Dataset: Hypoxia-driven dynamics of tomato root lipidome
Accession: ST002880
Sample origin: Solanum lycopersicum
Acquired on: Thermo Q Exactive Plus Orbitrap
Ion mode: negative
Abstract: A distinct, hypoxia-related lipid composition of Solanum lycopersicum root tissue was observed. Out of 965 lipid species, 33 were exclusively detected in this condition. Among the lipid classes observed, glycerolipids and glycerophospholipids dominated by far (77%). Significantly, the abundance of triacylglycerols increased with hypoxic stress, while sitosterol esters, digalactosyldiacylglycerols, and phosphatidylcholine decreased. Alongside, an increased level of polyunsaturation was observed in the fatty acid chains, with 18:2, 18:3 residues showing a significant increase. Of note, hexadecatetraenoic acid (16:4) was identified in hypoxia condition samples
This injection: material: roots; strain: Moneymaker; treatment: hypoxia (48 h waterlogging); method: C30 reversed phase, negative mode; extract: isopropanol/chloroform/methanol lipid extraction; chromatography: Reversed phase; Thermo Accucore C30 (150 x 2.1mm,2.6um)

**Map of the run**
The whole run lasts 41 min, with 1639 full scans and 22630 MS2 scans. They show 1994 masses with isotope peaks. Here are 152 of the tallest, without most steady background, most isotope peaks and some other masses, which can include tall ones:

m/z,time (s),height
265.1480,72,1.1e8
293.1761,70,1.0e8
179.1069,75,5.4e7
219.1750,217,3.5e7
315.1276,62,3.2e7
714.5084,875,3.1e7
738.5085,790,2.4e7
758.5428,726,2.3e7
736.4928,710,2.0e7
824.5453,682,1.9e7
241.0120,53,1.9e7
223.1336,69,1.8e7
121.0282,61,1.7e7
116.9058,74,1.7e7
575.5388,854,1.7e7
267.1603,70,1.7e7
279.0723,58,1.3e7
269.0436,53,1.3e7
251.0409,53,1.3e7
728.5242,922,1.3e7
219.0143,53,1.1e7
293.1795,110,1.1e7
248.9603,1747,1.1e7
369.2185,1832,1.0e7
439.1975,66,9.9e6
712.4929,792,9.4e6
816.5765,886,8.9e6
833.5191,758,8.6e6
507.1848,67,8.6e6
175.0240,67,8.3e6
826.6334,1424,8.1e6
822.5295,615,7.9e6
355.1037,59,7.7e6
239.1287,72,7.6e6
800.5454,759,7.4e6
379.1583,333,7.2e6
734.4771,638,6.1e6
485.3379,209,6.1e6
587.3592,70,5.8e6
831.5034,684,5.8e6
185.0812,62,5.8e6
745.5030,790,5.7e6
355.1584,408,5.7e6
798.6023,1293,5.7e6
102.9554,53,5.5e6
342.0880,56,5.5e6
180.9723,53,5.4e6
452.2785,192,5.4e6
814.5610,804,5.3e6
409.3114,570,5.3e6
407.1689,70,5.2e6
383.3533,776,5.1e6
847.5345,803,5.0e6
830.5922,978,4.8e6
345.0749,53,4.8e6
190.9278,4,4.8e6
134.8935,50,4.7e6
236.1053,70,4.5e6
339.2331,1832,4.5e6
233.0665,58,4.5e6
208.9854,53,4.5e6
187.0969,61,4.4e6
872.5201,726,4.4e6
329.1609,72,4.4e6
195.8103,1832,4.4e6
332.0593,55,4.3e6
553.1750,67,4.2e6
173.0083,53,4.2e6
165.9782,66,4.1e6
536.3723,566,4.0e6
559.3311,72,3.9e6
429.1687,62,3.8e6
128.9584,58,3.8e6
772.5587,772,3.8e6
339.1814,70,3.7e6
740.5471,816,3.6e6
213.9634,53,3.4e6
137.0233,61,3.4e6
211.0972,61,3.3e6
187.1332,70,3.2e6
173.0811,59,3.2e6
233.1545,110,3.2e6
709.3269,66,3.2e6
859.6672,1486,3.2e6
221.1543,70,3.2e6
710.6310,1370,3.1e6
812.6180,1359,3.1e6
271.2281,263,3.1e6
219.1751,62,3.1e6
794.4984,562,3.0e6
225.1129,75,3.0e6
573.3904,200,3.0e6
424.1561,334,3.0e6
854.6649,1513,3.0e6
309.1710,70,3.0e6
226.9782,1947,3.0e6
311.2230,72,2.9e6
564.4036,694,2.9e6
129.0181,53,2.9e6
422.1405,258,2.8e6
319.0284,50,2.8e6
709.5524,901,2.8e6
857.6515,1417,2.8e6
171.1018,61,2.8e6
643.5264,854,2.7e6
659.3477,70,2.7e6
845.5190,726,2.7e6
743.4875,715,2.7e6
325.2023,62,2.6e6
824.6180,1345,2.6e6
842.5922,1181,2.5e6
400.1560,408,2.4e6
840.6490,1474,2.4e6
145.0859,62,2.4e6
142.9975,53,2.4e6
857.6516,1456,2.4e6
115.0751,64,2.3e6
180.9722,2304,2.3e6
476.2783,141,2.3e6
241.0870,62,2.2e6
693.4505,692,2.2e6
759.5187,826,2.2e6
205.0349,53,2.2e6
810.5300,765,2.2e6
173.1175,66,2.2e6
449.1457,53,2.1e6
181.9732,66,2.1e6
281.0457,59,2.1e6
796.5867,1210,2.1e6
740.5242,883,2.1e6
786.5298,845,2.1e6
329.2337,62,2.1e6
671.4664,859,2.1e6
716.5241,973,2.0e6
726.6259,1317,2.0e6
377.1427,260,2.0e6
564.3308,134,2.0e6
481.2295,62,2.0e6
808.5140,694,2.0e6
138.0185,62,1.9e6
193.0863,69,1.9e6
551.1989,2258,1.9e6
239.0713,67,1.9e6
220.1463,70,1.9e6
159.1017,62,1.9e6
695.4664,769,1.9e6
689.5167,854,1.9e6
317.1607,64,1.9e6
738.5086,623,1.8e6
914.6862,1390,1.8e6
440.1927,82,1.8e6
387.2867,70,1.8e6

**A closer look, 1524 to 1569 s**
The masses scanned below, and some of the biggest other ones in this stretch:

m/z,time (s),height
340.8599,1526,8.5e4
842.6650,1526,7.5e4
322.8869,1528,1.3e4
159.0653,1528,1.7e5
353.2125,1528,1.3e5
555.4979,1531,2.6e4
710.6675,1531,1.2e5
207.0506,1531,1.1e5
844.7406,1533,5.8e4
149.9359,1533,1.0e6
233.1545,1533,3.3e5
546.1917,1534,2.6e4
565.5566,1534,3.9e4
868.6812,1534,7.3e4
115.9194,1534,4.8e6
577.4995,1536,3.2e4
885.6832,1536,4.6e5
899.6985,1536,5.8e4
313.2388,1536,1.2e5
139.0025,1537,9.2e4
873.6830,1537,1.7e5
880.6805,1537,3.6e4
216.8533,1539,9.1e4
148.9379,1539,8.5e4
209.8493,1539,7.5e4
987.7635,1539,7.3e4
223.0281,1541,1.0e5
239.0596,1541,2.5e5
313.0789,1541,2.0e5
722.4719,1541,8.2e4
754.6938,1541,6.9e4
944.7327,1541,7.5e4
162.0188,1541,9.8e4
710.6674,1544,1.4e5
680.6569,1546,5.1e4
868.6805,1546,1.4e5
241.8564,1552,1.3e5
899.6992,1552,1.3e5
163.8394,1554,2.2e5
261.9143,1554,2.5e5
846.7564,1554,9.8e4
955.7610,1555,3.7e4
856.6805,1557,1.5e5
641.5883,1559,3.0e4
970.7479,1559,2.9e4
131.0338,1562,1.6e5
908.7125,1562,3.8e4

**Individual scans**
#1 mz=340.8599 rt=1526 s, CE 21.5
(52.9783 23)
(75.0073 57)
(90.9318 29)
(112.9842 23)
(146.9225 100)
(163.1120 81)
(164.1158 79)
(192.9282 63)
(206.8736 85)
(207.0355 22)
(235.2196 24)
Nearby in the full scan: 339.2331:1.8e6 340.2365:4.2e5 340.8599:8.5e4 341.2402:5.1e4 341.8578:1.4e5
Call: Reads as inorganic or metal-containing ion. Estimated probability 0.80. The spectrum may be mixed.

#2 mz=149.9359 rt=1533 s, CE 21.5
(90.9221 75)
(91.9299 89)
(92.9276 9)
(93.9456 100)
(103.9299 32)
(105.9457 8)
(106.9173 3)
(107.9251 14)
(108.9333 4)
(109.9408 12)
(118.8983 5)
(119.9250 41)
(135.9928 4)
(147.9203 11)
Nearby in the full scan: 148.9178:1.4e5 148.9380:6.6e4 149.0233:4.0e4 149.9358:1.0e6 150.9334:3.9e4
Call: Reads as inorganic or metal-containing ion. Estimated probability 0.80.

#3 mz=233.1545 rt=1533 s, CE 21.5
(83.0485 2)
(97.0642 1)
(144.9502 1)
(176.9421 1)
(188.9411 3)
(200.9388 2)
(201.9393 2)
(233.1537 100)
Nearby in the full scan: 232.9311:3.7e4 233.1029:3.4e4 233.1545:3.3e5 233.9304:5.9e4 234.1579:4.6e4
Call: Reads as inorganic or metal-containing ion. A better scan would help confirm this. Estimated probability 0.78.

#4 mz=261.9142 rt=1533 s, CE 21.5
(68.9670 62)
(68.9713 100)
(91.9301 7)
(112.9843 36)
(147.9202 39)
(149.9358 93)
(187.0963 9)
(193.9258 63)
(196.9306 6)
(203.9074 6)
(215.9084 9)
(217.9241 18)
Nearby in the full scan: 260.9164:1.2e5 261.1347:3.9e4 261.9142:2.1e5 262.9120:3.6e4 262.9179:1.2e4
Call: Reads as inorganic or metal-containing ion. Estimated probability 0.80.

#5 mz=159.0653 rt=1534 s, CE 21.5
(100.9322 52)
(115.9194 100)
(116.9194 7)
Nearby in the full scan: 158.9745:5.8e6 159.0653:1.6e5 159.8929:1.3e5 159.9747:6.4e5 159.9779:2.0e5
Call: Reads as inorganic or metal-containing ion. Estimated probability 0.80. The spectrum may be mixed.

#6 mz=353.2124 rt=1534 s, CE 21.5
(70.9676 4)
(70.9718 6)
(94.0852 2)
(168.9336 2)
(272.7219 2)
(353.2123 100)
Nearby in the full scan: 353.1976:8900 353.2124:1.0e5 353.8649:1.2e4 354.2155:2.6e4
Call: Ion formula probably C23H29O3-. A better scan would help confirm this.

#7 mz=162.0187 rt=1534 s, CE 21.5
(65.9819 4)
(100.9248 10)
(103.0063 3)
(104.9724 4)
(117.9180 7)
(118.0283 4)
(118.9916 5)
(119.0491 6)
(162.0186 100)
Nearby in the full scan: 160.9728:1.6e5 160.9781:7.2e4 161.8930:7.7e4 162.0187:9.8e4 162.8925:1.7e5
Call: Reads as inorganic or metal-containing ion. A better scan would help confirm this. Estimated probability 0.78. The spectrum may be mixed.

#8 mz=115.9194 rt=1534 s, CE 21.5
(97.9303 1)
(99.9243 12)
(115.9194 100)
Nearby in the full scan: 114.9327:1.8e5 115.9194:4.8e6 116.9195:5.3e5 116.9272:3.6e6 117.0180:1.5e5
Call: Reads as inorganic or metal-containing ion. A better scan would help confirm this. Estimated probability 0.78.

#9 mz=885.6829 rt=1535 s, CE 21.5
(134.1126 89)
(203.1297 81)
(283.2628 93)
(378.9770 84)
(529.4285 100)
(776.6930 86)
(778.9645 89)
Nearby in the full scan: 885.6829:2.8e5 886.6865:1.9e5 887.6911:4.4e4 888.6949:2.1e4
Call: Ion formula probably C54H93O9-. A better scan would help confirm this.

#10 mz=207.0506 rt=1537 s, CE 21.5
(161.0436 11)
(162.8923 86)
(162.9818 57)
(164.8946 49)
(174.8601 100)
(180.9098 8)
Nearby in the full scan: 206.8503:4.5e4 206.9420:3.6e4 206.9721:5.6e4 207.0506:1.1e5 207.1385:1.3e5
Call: Reads as inorganic or metal-containing ion. Estimated probability 0.80. The spectrum may be mixed.

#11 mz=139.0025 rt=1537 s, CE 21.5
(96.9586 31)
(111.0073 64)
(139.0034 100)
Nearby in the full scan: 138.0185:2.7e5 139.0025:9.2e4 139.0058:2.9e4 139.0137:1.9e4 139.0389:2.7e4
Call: Reads as inorganic or metal-containing ion. A better scan would help confirm this. Estimated probability 0.78. The spectrum may be mixed.

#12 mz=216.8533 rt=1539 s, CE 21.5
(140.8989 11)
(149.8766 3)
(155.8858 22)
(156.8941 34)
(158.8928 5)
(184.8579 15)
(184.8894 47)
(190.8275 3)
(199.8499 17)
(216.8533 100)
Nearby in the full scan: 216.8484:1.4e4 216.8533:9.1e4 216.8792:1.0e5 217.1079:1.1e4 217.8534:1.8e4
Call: Reads as inorganic or metal-containing ion. Estimated probability 0.80. The spectrum may be mixed.

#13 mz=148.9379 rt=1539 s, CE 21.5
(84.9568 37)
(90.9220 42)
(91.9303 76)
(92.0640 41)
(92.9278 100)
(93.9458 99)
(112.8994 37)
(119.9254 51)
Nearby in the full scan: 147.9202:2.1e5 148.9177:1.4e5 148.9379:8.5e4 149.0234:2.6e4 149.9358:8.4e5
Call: Reads as inorganic or metal-containing ion. Estimated probability 0.80. The spectrum may be mixed.

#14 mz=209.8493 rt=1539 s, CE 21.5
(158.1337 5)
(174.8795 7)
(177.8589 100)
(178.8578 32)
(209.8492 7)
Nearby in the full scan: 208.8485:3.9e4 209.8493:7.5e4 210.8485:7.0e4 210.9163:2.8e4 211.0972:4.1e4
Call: Reads as inorganic or metal-containing ion. Estimated probability 0.80.

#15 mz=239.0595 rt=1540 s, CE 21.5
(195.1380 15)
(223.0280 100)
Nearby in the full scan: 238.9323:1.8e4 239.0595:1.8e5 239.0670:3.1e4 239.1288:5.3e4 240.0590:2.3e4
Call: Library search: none. Ranked ion formulas (unconfirmed): C11H12ClN2O2- 0.25; C8H15O6S- 0.13.

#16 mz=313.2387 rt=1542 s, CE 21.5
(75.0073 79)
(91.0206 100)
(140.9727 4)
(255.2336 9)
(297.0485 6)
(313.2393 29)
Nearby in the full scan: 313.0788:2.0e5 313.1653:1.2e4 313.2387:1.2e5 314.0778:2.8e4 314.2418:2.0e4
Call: Likely formula C18H34O4 ([M-H]-, ion C18H33O4-). Much of the strong signal is not assigned to this ion. The spectrum may be mixed.

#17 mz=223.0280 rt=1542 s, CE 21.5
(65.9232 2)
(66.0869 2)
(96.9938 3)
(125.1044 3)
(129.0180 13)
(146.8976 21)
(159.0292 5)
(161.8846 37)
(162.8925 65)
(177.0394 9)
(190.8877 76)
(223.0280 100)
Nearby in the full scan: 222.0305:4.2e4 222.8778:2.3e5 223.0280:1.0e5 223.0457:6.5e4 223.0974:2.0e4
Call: Reads as inorganic or metal-containing ion. Estimated probability 0.80. The spectrum may be mixed.

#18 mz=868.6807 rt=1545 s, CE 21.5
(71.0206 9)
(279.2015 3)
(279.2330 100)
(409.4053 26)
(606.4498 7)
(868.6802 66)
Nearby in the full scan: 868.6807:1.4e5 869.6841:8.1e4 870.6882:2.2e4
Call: Ion formula probably C50H95NO8P-.
Annotated peaks: 279.2330 C18H31O2- | 409.4053 C27H53O2- | 606.4498 C32H65NO7P- | 868.6802 precursor

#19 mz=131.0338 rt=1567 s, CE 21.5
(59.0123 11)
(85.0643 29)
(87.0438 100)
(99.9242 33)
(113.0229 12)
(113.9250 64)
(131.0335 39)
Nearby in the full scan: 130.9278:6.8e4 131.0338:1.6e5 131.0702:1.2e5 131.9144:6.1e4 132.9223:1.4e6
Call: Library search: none. No confident formula. Neutral losses: CO2 to 87.0438. The spectrum may be mixed.

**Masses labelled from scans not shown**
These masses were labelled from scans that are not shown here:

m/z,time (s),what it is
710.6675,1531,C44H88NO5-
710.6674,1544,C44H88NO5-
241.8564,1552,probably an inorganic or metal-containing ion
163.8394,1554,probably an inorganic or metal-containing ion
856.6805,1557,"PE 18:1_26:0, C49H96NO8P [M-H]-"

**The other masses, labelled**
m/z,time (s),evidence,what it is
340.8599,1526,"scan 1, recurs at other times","probably an inorganic or metal-containing ion (perhaps background, or a peak's tail)"
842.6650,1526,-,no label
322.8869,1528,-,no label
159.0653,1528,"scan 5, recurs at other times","probably an inorganic or metal-containing ion (perhaps background, or a peak's tail)"
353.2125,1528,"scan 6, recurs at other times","tentatively C23H29O3- (perhaps background, or a peak's tail)"
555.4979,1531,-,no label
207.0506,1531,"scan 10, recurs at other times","probably an inorganic or metal-containing ion (perhaps background, or a peak's tail)"
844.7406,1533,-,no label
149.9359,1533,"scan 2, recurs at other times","probably an inorganic or metal-containing ion (perhaps background, or a peak's tail)"
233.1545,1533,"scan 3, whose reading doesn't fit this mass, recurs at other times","no label (perhaps background, or a peak's tail)"
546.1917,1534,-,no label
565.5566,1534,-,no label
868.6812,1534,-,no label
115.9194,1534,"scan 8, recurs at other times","probably an inorganic or metal-containing ion (perhaps background, or a peak's tail)"
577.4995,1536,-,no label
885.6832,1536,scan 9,tentatively C54H93O9-
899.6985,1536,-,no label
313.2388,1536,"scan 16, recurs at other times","probably C18H34O4 [M-H]- (the spectrum may be mixed) (perhaps background, or a peak's tail)"
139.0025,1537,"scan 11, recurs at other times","probably an inorganic or metal-containing ion (perhaps background, or a peak's tail)"
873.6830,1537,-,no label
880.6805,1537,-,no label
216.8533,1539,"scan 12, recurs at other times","probably an inorganic or metal-containing ion (perhaps background, or a peak's tail)"
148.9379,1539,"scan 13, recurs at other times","probably an inorganic or metal-containing ion (perhaps background, or a peak's tail)"
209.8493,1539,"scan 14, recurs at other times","probably an inorganic or metal-containing ion (perhaps background, or a peak's tail)"
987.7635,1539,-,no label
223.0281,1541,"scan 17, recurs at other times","probably an inorganic or metal-containing ion (perhaps background, or a peak's tail)"
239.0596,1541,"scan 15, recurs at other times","no label (perhaps background, or a peak's tail)"
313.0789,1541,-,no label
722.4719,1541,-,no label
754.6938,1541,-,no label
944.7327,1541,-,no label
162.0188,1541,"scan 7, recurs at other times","probably an inorganic or metal-containing ion (perhaps background, or a peak's tail)"
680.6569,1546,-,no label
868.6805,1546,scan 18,tentatively C50H95NO8P-
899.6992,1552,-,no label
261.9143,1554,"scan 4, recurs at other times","probably an inorganic or metal-containing ion (perhaps background, or a peak's tail)"
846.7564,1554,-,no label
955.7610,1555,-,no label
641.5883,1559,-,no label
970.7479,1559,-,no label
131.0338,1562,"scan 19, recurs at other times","no label (perhaps background, or a peak's tail)"
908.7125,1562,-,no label